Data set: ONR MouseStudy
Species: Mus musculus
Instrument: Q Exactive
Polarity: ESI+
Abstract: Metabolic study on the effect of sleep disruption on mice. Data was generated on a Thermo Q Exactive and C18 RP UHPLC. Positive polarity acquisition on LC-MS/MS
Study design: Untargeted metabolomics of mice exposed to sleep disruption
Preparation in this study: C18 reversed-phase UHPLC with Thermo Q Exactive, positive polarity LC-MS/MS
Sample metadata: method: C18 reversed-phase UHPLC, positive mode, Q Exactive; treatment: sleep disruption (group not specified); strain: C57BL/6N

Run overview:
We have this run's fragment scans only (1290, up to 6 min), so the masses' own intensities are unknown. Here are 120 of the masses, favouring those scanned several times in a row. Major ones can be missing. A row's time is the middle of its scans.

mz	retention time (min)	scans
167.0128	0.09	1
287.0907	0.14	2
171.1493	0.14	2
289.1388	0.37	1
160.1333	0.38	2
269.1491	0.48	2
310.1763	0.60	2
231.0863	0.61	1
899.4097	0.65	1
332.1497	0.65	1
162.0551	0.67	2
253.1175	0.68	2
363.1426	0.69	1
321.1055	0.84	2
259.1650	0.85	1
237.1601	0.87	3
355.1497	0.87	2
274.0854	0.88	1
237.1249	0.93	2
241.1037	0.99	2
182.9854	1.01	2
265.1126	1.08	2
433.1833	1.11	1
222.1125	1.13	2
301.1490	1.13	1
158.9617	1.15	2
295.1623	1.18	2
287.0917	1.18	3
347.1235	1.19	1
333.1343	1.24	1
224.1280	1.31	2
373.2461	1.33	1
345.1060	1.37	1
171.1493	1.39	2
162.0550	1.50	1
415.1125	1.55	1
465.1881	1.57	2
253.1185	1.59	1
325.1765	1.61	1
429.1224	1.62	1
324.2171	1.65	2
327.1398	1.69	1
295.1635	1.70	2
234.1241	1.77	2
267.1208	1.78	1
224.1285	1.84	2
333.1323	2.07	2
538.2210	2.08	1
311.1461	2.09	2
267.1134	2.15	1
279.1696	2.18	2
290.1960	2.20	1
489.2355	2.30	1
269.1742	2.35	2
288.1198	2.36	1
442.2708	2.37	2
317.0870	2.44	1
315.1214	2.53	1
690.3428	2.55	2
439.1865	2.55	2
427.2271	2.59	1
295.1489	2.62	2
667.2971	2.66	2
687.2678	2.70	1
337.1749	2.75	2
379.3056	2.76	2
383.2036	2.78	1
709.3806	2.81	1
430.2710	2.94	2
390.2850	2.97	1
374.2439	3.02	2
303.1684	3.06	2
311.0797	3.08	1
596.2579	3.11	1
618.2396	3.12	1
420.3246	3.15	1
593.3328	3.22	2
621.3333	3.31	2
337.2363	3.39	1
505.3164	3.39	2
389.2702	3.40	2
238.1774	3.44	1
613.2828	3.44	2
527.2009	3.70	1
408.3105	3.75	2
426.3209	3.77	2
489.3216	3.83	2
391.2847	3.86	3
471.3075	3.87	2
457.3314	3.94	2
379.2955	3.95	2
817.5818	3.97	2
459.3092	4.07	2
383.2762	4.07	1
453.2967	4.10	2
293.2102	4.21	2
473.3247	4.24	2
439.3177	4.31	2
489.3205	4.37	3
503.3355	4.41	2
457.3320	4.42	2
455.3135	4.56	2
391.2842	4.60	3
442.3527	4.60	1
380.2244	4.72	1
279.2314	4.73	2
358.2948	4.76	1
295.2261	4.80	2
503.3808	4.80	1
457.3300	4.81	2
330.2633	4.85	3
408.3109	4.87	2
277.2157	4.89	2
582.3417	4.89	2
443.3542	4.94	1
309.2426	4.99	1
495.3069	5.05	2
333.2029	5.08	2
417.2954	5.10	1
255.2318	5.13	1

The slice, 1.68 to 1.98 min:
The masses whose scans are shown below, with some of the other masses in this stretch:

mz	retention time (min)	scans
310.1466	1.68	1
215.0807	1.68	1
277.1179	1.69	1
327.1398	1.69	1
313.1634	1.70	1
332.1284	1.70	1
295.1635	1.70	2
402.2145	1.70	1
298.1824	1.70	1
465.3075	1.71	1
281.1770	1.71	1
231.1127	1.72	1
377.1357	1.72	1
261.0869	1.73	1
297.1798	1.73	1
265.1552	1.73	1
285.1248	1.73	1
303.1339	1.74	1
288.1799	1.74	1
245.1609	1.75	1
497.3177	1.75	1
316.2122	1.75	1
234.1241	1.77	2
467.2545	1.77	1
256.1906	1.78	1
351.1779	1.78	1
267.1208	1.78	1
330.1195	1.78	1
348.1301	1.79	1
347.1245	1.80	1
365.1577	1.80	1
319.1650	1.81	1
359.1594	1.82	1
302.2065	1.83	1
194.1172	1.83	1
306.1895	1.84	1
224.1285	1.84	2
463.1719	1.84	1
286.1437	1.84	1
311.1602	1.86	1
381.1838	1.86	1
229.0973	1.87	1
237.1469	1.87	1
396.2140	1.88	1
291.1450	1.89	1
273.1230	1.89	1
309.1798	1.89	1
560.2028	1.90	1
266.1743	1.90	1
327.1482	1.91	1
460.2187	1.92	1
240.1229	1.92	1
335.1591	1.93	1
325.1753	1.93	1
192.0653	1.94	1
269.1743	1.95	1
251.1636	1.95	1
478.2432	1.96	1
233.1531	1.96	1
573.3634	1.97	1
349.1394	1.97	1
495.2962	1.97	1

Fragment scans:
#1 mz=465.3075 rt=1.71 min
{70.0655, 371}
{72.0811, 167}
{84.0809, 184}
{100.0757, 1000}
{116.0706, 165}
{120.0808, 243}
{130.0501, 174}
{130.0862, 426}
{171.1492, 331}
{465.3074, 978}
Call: Likely formula C24H40N4O5 ([M+H]+, ion C24H41N4O5+). Estimated probability 0.74.
Structure candidates for C24H40N4O5 [M+H]+, most likely first: CC(=O)NCCCNCCCCN(CCCNC(=O)C(C)O)C(=O)CCc1ccc(O)cc1 (in silico): 0.11; other: 0.89
Peaks: 70.0655 = C4H8N+; 72.0811 = C4H10N+; 84.0809 = C5H10N+; 100.0757 = C5H10NO+; 116.0706 = C5H10NO2+; 120.0808 = C8H10N+; 130.0501 = C5H8NO3+; 130.0862 = C6H12NO2+; 171.1492 = C9H19N2O+; 465.3074 = C24H41N4O5+ (precursor)

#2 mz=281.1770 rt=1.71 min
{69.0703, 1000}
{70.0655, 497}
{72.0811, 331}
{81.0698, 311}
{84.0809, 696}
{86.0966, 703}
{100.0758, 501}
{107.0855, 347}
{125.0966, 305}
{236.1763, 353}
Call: Low-mass fragments fit 125.0966 C8H13O+, 107.0855 C8H11+, 86.0966 C5H12N+, 84.0809 C5H10N+, 81.0698 C6H9+, 72.0811 C4H10N+, 70.0655 C4H8N+, 69.0703 C5H9+. Often a marker: 86.0966 (leucine or isoleucine immonium), 84.0809 (lysine or pipecolate immonium), 70.0655 (proline immonium); isomers are possible. Ranked ion formulas (unconfirmed): C16H26ClN2+, score 0.10.

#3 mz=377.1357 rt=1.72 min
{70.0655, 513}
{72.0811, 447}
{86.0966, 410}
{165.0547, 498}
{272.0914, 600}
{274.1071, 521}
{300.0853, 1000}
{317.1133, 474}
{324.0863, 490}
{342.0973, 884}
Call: Losses from the precursor: H2O + NH3 to 342.0973, C2H4O2 to 317.1133. Low-mass fragments fit 86.0966 C5H12N+, 72.0811 C4H10N+, 70.0655 C4H8N+. Often a marker: 86.0966 (leucine or isoleucine immonium), 70.0655 (proline immonium); isomers are possible. Ranked ion formulas (unconfirmed): C18H21N2O7+, score 0.10.

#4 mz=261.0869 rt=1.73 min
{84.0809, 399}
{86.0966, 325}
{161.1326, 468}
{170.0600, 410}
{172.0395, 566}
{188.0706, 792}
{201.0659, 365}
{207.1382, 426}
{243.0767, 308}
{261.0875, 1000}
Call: Likely formula C13H12N2O4 ([M+H]+, ion C13H13N2O4+). Estimated probability 0.92.
Structure candidates for C13H12N2O4 [M+H]+, most likely first: CC(NC(=O)C(C#N)=Cc1ccc(O)cc1)C(=O)O (in silico): 0.12; O=C(O)C1Cc2c([nH]c3ccccc23)C(C(=O)O)N1: 0.10; 3-[(2-oxo-1H-quinoline-4-carbonyl)amino]propanoic acid, O=C(O)CCNC(=O)c1cc(=O)[nH]c2ccccc12: 0.04; other: 0.74
Peaks: 170.0600 = C11H8NO+ (loss of C2H5NO3); 172.0395 = C10H6NO2+ (loss of C3H7NO2); 188.0706 = C11H10NO2+ (loss of C2H3NO2); 201.0659 = C11H9N2O2+ (loss of C2H4O2); 243.0767 = C13H11N2O3+ (loss of H2O); 261.0875 = C13H13N2O4+ (precursor)

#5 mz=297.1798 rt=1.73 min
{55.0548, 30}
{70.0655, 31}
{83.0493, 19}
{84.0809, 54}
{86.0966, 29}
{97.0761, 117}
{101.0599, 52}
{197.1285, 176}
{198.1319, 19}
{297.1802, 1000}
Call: Best ion formula, uncertain: C15H25N2O4+. Estimated probability 0.81.
Peaks: 55.0548 = C4H7+; 70.0655 = C4H8N+; 83.0493 = C5H7O+; 84.0809 = C5H10N+; 86.0966 = C5H12N+; 97.0761 = C5H9N2+; 101.0599 = C5H9O2+ (loss of C10H16N2O2); 197.1285 = C10H17N2O2+ (loss of C5H8O2); 297.1802 = C15H25N2O4+ (precursor)

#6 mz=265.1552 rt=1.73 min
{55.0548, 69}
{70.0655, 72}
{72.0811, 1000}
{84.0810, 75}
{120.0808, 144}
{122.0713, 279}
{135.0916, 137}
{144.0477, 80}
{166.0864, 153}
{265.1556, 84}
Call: Formula C14H20N2O3, ion [M+H]+. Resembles Valylphenylalanine (c1cccc(CC(NC(=O)C(N)C(C)C)C(=O)O)c1) but not peak for peak; possibly an isomer.
Peaks: 55.0548 = C4H7+; 70.0655 = C4H8N+ (loss of C10H13NO3); 72.0811 = C4H10N+ (loss of C10H11NO3); 84.0810 = C5H10N+ (loss of C9H11NO3); 120.0808 = C8H10N+ (loss of C6H11NO3); 166.0864 = C9H12NO2+ (loss of C5H9NO); 265.1556 = C14H21N2O3+ (precursor)

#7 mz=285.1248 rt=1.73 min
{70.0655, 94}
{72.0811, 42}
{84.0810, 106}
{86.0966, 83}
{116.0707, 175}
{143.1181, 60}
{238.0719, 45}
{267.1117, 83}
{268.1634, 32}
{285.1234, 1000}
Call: Ranked ion formulas (unconfirmed): C16H17N2O3+, score 0.65. Top candidate: [M+H]+ of C16H16N2O3. Under C16H17N2O3+: fragments: 267.1117 C16H15N2O2+, 116.0707 C5H10NO2+, 84.0810 C5H10N+, 72.0811 C4H10N+, 70.0655 C4H8N+.

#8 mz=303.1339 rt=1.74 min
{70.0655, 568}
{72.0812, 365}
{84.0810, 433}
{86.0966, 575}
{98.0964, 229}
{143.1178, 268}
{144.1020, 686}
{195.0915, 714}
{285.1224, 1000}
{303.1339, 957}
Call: Best ion formula, uncertain: C16H19N2O4+. This scan alone may not settle the call. Estimated probability 0.73.
Peaks: 70.0655 = C4H8N+; 72.0812 = C4H10N+; 84.0810 = C5H10N+; 86.0966 = C5H12N+; 98.0964 = C6H12N+; 144.1020 = C7H14NO2+ (loss of C9H5NO2); 195.0915 = C13H11N2+ (loss of C3H8O4); 285.1224 = C16H17N2O3+ (loss of H2O); 303.1339 = C16H19N2O4+ (precursor)

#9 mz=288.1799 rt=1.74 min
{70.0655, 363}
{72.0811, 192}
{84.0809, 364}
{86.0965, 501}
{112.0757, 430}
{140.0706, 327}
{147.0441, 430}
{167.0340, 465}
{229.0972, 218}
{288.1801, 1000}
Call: Best ion formula, uncertain: C14H26NO5+. Estimated probability 0.53.
Peaks: 70.0655 = C4H8N+; 72.0811 = C4H10N+; 84.0809 = C5H10N+; 86.0965 = C5H12N+; 112.0757 = C6H10NO+ (loss of C8H16O4); 140.0706 = C7H10NO2+ (loss of C7H16O3); 147.0441 = C9H7O2+; 288.1801 = C14H26NO5+ (precursor)

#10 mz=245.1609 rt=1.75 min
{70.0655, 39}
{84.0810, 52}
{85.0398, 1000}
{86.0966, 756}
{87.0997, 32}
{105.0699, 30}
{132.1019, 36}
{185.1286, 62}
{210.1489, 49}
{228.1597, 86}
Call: Best ion formula, uncertain: C10H21N4O3+. This spectrum alone may not be enough to confirm it. Estimated probability 0.56.
Peaks: 84.0810 = C5H10N+ (loss of C5H11N3O3); 85.0398 = C3H5N2O+ (loss of C7H16N2O2); 86.0966 = C5H12N+ (loss of C5H9N3O3); 185.1286 = C9H17N2O2+ (loss of CH4N2O)

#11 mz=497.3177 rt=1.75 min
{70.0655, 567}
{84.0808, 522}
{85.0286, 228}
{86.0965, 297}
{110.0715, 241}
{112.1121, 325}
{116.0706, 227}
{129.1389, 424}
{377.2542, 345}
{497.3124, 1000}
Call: Low-mass fragments fit 129.1389 C7H17N2+, 116.0706 C5H10NO2+, 112.1121 C7H14N+, 86.0965 C5H12N+, 85.0286 C4H5O2+, 84.0808 C5H10N+, 70.0655 C4H8N+. Often a marker: 86.0965 (leucine or isoleucine immonium), 84.0808 (lysine or pipecolate immonium), 70.0655 (proline immonium); isomers are possible.

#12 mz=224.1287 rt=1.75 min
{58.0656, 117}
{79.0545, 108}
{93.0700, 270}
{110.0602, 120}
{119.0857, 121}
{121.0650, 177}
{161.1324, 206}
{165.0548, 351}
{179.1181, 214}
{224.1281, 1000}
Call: Best ion formula, uncertain: C12H18NO3+. This scan alone may not settle the call. Estimated probability 0.89.
Peaks: 58.0656 = C3H8N+ (loss of C9H10O3); 79.0545 = C6H7+ (loss of C6H11NO3); 93.0700 = C7H9+ (loss of C5H9NO3); 110.0602 = C6H8NO+ (loss of C6H10O2); 119.0857 = C9H11+ (loss of C3H7NO3); 121.0650 = C8H9O+ (loss of C4H9NO2); 165.0548 = C9H9O3+ (loss of C3H9N); 224.1281 = C12H18NO3+ (precursor)

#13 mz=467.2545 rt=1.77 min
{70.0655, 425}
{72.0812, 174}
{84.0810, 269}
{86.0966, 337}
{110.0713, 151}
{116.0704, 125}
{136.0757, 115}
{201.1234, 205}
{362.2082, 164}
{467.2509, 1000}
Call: Low-mass fragments fit 116.0704 C5H10NO2+, 86.0966 C5H12N+, 84.0810 C5H10N+, 72.0812 C4H10N+, 70.0655 C4H8N+. Often a marker: 84.0810 (lysine or pipecolate immonium), 70.0655 (proline immonium); isomers are possible. Ranked ion formulas (unconfirmed): C27H35N2O5+, score 0.45.

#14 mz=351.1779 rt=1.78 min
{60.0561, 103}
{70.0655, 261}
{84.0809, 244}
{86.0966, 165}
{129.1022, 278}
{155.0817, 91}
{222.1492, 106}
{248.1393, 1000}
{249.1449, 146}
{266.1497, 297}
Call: Best ion formula, uncertain: C14H27N2O8+. This spectrum alone may not be enough to confirm it.

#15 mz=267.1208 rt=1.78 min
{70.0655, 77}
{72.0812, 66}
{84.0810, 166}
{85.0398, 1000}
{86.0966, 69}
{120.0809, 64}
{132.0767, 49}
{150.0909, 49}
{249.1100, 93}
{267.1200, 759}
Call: Low-mass fragments fit 120.0809 C8H10N+, 86.0966 C5H12N+, 85.0398 C3H5N2O+, 84.0810 C5H10N+, 72.0812 C4H10N+, 70.0655 C4H8N+. Often a marker: 84.0810 (lysine or pipecolate immonium); isomers are possible. Ranked ion formulas (unconfirmed): C10H15N6O3+, score 0.38.

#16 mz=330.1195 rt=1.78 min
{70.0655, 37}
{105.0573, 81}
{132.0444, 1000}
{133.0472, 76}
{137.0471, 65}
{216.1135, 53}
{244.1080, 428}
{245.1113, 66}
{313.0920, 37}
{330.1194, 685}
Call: Ranked ion formulas (unconfirmed): C11H22N3NaO5P+, score 0.13.

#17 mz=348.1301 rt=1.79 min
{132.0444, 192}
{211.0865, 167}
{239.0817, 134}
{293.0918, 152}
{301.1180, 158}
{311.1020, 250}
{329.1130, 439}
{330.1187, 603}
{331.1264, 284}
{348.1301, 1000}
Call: Losses from the precursor: H2O to 330.1187.

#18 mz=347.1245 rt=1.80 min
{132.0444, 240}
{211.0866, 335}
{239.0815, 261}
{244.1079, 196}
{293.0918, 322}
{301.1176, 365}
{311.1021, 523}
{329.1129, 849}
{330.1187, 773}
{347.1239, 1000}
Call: Best ion formula, uncertain: C17H19N2O6+. Estimated probability 0.69.
Structure candidates for C17H18N2O6 [M+H]+, most likely first: O=C(O)c1cc2c([nH]c3ccccc32)c(C(O)CC(O)C(O)CO)n1 (in silico): 0.11; other: 0.89
Peaks: 132.0444 = C8H6NO+; 211.0866 = C13H11N2O+ (loss of C4H8O5); 239.0815 = C14H11N2O2+ (loss of C3H8O4); 244.1079 = C15H16O3+•; 293.0918 = C17H13N2O3+ (loss of 3 H2O); 301.1176 = C16H17N2O4+ (loss of CH2O2); 311.1021 = C17H15N2O4+ (loss of 2 H2O); 329.1129 = C17H17N2O5+ (loss of H2O); 347.1239 = C17H19N2O6+ (precursor)

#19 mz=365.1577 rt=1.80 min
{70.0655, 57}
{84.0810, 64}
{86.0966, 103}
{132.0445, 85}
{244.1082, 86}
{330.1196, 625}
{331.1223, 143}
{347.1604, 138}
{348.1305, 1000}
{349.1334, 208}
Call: Best ion formula, uncertain: C15H21N6O5+. Estimated probability 0.71.
Peaks: 70.0655 = C4H8N+; 84.0810 = C5H10N+; 86.0966 = C5H12N+; 132.0445 = C8H6NO+; 244.1082 = C13H14N3O2+ (loss of C2H7N3O3); 330.1196 = C15H16N5O4+ (loss of H2O + NH3); 348.1305 = C15H18N5O5+ (loss of NH3)

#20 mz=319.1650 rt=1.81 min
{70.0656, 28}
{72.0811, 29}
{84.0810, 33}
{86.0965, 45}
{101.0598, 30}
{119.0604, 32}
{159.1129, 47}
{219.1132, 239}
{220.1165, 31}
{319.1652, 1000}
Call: Best ion formula, uncertain: C17H23N2O4+. This ion alone may not settle the call. Estimated probability 0.81.
Peaks: 70.0656 = C4H8N+; 72.0811 = C4H10N+; 84.0810 = C5H10N+; 86.0965 = C5H12N+; 101.0598 = C5H9O2+; 119.0604 = C7H7N2+; 159.1129 = C7H15N2O2+ (loss of C10H8O2); 219.1132 = C12H15N2O2+ (loss of C5H8O2); 319.1652 = C17H23N2O4+ (precursor)

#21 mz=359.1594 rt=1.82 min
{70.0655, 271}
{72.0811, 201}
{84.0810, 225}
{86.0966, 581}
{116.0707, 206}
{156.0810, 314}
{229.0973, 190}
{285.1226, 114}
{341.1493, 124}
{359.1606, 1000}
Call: Losses from the precursor: H2O to 341.1493, C8H13NO5 to 156.0810. Ranked ion formulas (unconfirmed): C19H23N2O5+, score 0.78. Top candidate: [M+H]+ of C19H22N2O5. Under C19H23N2O5+: assigned ions: 341.1493 C19H21N2O4+, 285.1226 C16H17N2O3+, 229.0973 C13H13N2O2+, 156.0810 C11H10N+, 116.0707 C5H10NO2+, 86.0966 C5H12N+, 84.0810 C5H10N+, 72.0811 C4H10N+, 70.0655 C4H8N+.

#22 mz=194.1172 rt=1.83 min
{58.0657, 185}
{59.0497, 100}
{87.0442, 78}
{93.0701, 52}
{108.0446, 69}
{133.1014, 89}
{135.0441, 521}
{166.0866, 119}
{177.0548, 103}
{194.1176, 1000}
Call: Likely formula C11H15NO2 ([M+H]+, ion C11H16NO2+). Estimated probability 0.82.
Peaks: 58.0657 = C3H8N+ (loss of C8H8O2); 59.0497 = C3H7O+ (loss of C8H9NO); 87.0442 = C4H7O2+ (loss of C7H9N); 93.0701 = C7H9+ (loss of C4H7NO2); 108.0446 = C6H6NO+ (loss of C5H10O); 135.0441 = C8H7O2+ (loss of C3H9N); 166.0866 = C9H12NO2+ (loss of C2H4); 194.1176 = C11H16NO2+ (precursor)

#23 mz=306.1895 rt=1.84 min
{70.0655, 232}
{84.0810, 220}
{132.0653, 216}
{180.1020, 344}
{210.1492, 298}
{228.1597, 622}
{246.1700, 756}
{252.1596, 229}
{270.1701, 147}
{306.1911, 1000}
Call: Likely formula C14H27NO6 ([M+H]+, ion C14H28NO6+). Estimated probability 0.87.
Peaks: 70.0655 = C4H8N+; 84.0810 = C5H10N+; 132.0653 = C5H10NO3+ (loss of C9H18O3); 210.1492 = C12H20NO2+; 228.1597 = C12H22NO3+ (loss of C2H6O3); 246.1700 = C12H24NO4+ (loss of C2H4O2); 252.1596 = C14H22NO3+ (loss of 3 H2O); 270.1701 = C14H24NO4+ (loss of 2 H2O); 306.1911 = C14H28NO6+ (precursor)

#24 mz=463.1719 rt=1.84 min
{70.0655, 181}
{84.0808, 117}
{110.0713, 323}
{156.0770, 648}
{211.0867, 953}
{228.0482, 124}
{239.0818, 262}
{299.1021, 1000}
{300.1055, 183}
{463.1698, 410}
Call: Likely metal adduct ion. Estimated probability 0.65.

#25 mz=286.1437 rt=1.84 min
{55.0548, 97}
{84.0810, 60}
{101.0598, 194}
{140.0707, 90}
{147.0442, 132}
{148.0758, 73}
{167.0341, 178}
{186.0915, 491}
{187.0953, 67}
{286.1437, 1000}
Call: The ion is C17H20NO3+. Estimated probability 0.99.
Peaks: 55.0548 = C4H7+; 84.0810 = C5H10N+; 101.0598 = C5H9O2+ (loss of C12H11NO); 140.0707 = C7H10NO2+ (loss of C10H10O); 147.0442 = C9H7O2+ (loss of C8H13NO); 148.0758 = C9H10NO+ (loss of C8H10O2); 186.0915 = C12H12NO+ (loss of C5H8O2); 286.1437 = C17H20NO3+ (precursor)

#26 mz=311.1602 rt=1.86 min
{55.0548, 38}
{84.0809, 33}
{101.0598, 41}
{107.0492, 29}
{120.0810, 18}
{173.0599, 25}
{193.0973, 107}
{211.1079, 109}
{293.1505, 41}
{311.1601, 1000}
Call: Best ion formula, uncertain: C15H23N2O5+. Estimated probability 0.68.
Structure candidates for C15H22N2O5 [M+H]+, most likely first: 5-[[3-(4-carboxybutoxy)-2-pyridinyl]amino]pentanoic acid, O=C(O)CCCCNc1ncccc1OCCCCC(=O)O: 0.31; O=C(O)CCCCN(CCCCC(=O)O)c1ncccc1O (in silico): 0.03; other: 0.66
Peaks: 55.0548 = C4H7+; 84.0809 = C5H10N+; 101.0598 = C5H9O2+; 107.0492 = C7H7O+; 120.0810 = C8H10N+ (loss of C7H13NO5); 193.0973 = C10H13N2O2+ (loss of C5H10O3); 211.1079 = C10H15N2O3+ (loss of C5H8O2); 293.1505 = C15H21N2O4+ (loss of H2O); 311.1601 = C15H23N2O5+ (precursor)

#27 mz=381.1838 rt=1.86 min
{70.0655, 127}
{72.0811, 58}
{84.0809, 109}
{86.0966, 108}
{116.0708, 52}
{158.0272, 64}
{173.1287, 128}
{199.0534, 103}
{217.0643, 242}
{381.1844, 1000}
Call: Low-mass fragments fit 116.0708 C5H10NO2+, 86.0966 C5H12N+, 84.0809 C5H10N+, 72.0811 C4H10N+, 70.0655 C4H8N+. Often a marker: 86.0966 (leucine or isoleucine immonium), 84.0809 (lysine or pipecolate immonium), 70.0655 (proline immonium); isomers are possible. Ranked ion formulas (unconfirmed): C19H29N2O4S+, score 0.28.

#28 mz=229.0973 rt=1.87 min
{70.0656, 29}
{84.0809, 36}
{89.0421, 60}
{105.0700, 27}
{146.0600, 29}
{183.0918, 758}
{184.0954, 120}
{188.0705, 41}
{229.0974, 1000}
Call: Best ion formula, uncertain: C13H13N2O2+. Estimated probability 0.76.
Peaks: 183.0918 = C12H11N2+ (loss of CH2O2); 188.0705 = C11H10NO2+ (loss of C2H3N); 229.0974 = C13H13N2O2+ (precursor)

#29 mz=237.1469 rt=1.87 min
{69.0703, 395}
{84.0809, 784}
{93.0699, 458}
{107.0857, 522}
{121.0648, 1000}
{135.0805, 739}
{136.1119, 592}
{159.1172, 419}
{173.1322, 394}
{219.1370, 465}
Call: Losses from the precursor: H2O to 219.1370, CH2O2 + H2O to 173.1322. Low-mass fragments fit 173.1322 C13H17+, 159.1172 C12H15+, 107.0857 C8H11+, 93.0699 C7H9+, 84.0809 C5H10N+, 69.0703 C5H9+. Often a marker: 84.0809 (lysine or pipecolate immonium); isomers are possible.

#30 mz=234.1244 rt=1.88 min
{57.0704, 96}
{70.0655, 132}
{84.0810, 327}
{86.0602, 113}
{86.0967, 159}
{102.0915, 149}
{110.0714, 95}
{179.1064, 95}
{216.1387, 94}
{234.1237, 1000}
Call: Best ion formula, uncertain: C12H16N3O2+. This scan alone may not settle the call. Estimated probability 0.75.
Peaks: 57.0704 = C4H9+ (loss of C8H7N3O2); 70.0655 = C4H8N+ (loss of C8H8N2O2); 84.0810 = C5H10N+ (loss of C7H6N2O2); 86.0602 = C4H8NO+ (loss of C8H8N2O); 86.0967 = C5H12N+ (loss of C7H4N2O2); 102.0915 = C5H12NO+ (loss of C7H4N2O); 110.0714 = C5H8N3+ (loss of C7H8O2); 179.1064 = C11H15O2+ (loss of CHN3); 234.1237 = C12H16N3O2+ (precursor)

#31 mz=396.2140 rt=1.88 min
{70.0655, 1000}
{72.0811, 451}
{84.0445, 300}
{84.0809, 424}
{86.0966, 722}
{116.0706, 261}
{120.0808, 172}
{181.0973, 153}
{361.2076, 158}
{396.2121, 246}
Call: Likely formula C19H29N3O6 ([M+H]+, ion C19H30N3O6+). Estimated probability 0.75.
Peaks: 70.0655 = C4H8N+; 72.0811 = C4H10N+; 84.0445 = C4H6NO+; 84.0809 = C5H10N+; 86.0966 = C5H12N+; 116.0706 = C5H10NO2+; 120.0808 = C8H10N+; 181.0973 = C9H13N2O2+; 396.2121 = C19H30N3O6+ (precursor)

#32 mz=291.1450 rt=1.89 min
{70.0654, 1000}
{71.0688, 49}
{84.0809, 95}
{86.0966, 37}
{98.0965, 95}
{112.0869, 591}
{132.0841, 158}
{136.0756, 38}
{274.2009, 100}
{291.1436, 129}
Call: Best ion formula, uncertain: C14H19N4O3+. This spectrum alone may not be enough to confirm it. Estimated probability 0.65.
Structure candidates for C14H18N4O3 [M+H]+, most likely first: N=C(N)NCC(O)CC(=O)NC(=O)C=Cc1ccccc1 (in silico): 0.11; other: 0.89
Peaks: 70.0654 = C4H8N+; 84.0809 = C5H10N+; 98.0965 = C6H12N+ (loss of C8H7N3O3); 112.0869 = C5H10N3+ (loss of C9H9NO3); 291.1436 = C14H19N4O3+ (precursor)

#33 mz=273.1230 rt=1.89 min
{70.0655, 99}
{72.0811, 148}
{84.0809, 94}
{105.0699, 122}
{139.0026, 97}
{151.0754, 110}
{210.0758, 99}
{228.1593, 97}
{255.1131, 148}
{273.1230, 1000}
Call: Best ion formula, uncertain: C15H17N2O3+. Estimated probability 0.50.
Structure candidates for C15H16N2O3 [M+H]+, most likely first: 4-(9H-Pyrido[3,4-b]indol-1-yl)-1,2,4-butanetriol, OCC(O)CC(O)c1nccc2c1[nH]c1ccccc12: 0.23; OCC(O)C(O)Cc1nccc2c1[nH]c1ccccc12 (in silico): 0.04; other: 0.73
Peaks: 70.0655 = C4H8N+; 72.0811 = C4H10N+; 84.0809 = C5H10N+ (loss of C10H7NO3); 105.0699 = C8H9+ (loss of C7H8N2O3); 151.0754 = C9H11O2+ (loss of C6H6N2O); 255.1131 = C15H15N2O2+ (loss of H2O); 273.1230 = C15H17N2O3+ (precursor)

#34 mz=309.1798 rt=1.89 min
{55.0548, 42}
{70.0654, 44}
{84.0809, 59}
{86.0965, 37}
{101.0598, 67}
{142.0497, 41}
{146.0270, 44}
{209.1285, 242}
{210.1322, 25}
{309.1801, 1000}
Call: Likely formula C16H24N2O4 ([M+H]+, ion C16H25N2O4+). This scan alone may not settle the call. Estimated probability 0.71.
Peaks: 55.0548 = C4H7+; 70.0654 = C4H8N+; 84.0809 = C5H10N+; 86.0965 = C5H12N+; 101.0598 = C5H9O2+; 142.0497 = C6H8NO3+ (loss of C10H17NO); 209.1285 = C11H17N2O2+ (loss of C5H8O2); 309.1801 = C16H25N2O4+ (precursor)

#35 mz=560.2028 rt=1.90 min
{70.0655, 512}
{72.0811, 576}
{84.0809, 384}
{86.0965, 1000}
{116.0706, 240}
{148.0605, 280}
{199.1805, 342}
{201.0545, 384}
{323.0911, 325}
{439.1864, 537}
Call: Low-mass fragments fit 116.0706 C5H10NO2+, 86.0965 C5H12N+, 84.0809 C5H10N+, 72.0811 C4H10N+, 70.0655 C4H8N+. Often a marker: 86.0965 (leucine or isoleucine immonium), 84.0809 (lysine or pipecolate immonium), 70.0655 (proline immonium); isomers are possible.

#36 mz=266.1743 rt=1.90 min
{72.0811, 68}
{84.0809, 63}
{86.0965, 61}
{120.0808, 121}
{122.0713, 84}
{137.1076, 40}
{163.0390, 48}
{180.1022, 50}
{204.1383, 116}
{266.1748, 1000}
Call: The ion is C15H24NO3+. Estimated probability 0.99.
Peaks: 72.0811 = C4H10N+ (loss of C11H14O3); 84.0809 = C5H10N+ (loss of C10H14O3); 86.0965 = C5H12N+ (loss of C10H12O3); 120.0808 = C8H10N+ (loss of C7H14O3); 180.1022 = C10H14NO2+ (loss of C5H10O); 204.1383 = C13H18NO+ (loss of C2H6O2); 266.1748 = C15H24NO3+ (precursor)

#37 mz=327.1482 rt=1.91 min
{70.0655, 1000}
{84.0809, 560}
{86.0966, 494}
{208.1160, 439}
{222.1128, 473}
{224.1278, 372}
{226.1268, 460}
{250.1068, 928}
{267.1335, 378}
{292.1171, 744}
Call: Low-mass fragments fit 86.0966 C5H12N+, 84.0809 C5H10N+, 70.0655 C4H8N+. Often a marker: 86.0966 (leucine or isoleucine immonium), 84.0809 (lysine or pipecolate immonium), 70.0655 (proline immonium); isomers are possible.

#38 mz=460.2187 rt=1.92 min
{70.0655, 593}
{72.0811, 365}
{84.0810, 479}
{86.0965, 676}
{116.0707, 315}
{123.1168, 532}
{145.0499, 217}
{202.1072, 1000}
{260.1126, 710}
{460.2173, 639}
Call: Best ion formula, uncertain: C21H34NO10+. Estimated probability 0.52.
Peaks: 70.0655 = C4H8N+; 72.0811 = C4H10N+; 84.0810 = C5H10N+; 86.0965 = C5H12N+; 116.0707 = C5H10NO2+; 123.1168 = C9H15+; 145.0499 = C6H9O4+; 202.1072 = C9H16NO4+; 260.1126 = C11H18NO6+; 460.2173 = C21H34NO10+ (precursor)

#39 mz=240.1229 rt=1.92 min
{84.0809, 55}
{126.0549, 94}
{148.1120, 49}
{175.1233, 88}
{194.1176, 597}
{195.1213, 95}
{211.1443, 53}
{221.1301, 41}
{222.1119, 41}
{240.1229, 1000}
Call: Likely formula C12H17NO4 ([M+H]+, ion C12H18NO4+). Estimated probability 0.97.
Peaks: 84.0809 = C5H10N+ (loss of C7H8O4); 126.0549 = C6H8NO2+ (loss of C6H10O2); 148.1120 = C10H14N+ (loss of C2H4O4); 194.1176 = C11H16NO2+ (loss of CH2O2); 222.1119 = C12H16NO3+ (loss of H2O); 240.1229 = C12H18NO4+ (precursor)

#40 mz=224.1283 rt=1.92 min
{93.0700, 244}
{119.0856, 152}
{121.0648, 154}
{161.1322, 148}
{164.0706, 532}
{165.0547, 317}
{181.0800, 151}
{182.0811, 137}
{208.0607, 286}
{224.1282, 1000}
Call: Best ion formula, uncertain: C12H18NO3+. Estimated probability 0.77.
Peaks: 93.0700 = C7H9+ (loss of C5H9NO3); 119.0856 = C9H11+ (loss of C3H7NO3); 121.0648 = C8H9O+ (loss of C4H9NO2); 164.0706 = C9H10NO2+ (loss of C3H8O); 165.0547 = C9H9O3+ (loss of C3H9N); 182.0811 = C9H12NO3+ (loss of C3H6); 224.1282 = C12H18NO3+ (precursor)

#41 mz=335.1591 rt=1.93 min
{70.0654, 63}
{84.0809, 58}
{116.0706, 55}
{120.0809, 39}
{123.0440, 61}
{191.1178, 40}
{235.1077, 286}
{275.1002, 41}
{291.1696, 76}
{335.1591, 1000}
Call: Likely formula C17H22N2O5 ([M+H]+, ion C17H23N2O5+). This scan alone may not settle the call. Estimated probability 0.71.
Peaks: 70.0654 = C4H8N+; 84.0809 = C5H10N+; 116.0706 = C5H10NO2+; 120.0809 = C8H10N+; 123.0440 = C7H7O2+; 191.1178 = C11H15N2O+ (loss of C6H8O4); 235.1077 = C12H15N2O3+ (loss of C5H8O2); 291.1696 = C16H23N2O3+ (loss of CO2); 335.1591 = C17H23N2O5+ (precursor)

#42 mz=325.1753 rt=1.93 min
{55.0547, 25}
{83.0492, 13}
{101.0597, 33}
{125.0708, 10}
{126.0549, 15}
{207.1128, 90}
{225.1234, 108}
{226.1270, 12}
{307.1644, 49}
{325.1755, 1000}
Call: The ion is C16H25N2O5+. This scan alone may not settle the call. Estimated probability 0.96.
Peaks: 55.0547 = C4H7+; 83.0492 = C5H7O+; 101.0597 = C5H9O2+; 125.0708 = C6H9N2O+; 126.0549 = C6H8NO2+ (loss of C10H17NO3); 207.1128 = C11H15N2O2+ (loss of C5H10O3); 225.1234 = C11H17N2O3+ (loss of C5H8O2); 307.1644 = C16H23N2O4+ (loss of H2O); 325.1755 = C16H25N2O5+ (precursor)

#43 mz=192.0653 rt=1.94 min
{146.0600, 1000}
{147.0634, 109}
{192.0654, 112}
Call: Likely formula C10H9NO3 ([M+H]+, ion C10H10NO3+). Estimated probability 0.77.
Structure candidates for C10H9NO3 [M+H]+, most likely first: (2-oxo-2,3-dihydro-1H-indol-3-yl)acetic acid, O=C(O)CC1C(O)=Nc2ccccc21: 0.25; 5-hydroxyindole-3-acetic acid, O=C(O)Cc1c[nH]c2ccc(O)cc12: 0.04; 2-(3-hydroxy-1H-indol-5-yl)acetic acid, O=C(O)Cc1ccc2[nH]cc(O)c2c1: 0.03; other: 0.68
Peaks: 146.0600 = C9H8NO+ (loss of CH2O2); 192.0654 = C10H10NO3+ (precursor)

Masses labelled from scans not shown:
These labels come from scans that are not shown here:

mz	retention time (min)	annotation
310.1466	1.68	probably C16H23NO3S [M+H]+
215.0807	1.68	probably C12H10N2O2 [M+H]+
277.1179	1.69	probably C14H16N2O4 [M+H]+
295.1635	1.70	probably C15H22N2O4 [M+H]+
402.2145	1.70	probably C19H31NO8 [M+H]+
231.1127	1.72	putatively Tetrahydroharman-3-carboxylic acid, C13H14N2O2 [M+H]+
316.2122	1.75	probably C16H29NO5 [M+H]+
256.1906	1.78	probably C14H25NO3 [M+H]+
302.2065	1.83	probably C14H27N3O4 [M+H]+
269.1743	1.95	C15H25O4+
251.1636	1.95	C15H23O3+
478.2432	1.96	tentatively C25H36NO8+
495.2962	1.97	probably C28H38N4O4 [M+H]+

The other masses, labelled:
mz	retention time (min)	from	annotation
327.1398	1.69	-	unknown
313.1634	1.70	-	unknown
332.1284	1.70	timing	probably [M+Na]+ of the molecule that gives 310.1466 (C16H23NO3S)
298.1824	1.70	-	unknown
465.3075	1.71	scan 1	probably C24H40N4O5 [M+H]+
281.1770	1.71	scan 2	unknown
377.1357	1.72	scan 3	unknown
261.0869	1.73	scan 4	probably C13H12N2O4 [M+H]+
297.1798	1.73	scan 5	tentatively C15H25N2O4+
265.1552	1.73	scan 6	tentatively Valylphenylalanine or an isomer, C14H20N2O3 [M+H]+
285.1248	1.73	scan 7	unknown
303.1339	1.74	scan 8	tentatively C16H19N2O4+
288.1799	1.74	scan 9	tentatively C14H26NO5+
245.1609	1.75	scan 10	tentatively C10H21N4O3+
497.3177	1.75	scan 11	unknown
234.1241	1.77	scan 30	tentatively C12H16N3O2+
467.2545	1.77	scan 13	unknown
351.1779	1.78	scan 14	tentatively C14H27N2O8+
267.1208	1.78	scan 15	unknown
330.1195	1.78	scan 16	unknown
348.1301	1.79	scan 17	unknown
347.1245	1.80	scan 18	tentatively C17H19N2O6+
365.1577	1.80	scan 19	tentatively C15H21N6O5+
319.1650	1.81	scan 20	tentatively C17H23N2O4+
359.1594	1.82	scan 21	unknown
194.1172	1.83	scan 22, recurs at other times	probably C11H15NO2 [M+H]+ (perhaps background, or a peak's tail)
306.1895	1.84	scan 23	probably C14H27NO6 [M+H]+
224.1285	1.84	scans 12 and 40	tentatively C12H18NO3+
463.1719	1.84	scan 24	probably a metal adduct ion
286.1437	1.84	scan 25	C17H20NO3+
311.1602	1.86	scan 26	tentatively C15H23N2O5+
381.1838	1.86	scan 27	unknown
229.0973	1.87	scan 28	tentatively C13H13N2O2+
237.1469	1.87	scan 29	unknown
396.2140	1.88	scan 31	probably C19H29N3O6 [M+H]+
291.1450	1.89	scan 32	tentatively C14H19N4O3+
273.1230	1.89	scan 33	tentatively C15H17N2O3+
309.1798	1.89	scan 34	probably C16H24N2O4 [M+H]+
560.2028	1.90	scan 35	unknown
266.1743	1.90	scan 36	C15H24NO3+
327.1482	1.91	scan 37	unknown
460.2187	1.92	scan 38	tentatively C21H34NO10+
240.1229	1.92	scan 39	probably C12H17NO4 [M+H]+
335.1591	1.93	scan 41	probably C17H22N2O5 [M+H]+
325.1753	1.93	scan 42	probably C16H25N2O5+
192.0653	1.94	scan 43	probably C10H9NO3 [M+H]+
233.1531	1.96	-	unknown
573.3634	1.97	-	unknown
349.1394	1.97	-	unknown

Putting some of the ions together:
- At 1.68 min, 2 masses probably come from one molecule, C16H23NO3S: 310.1466 [M+H]+ and 332.1284 [M+Na]+.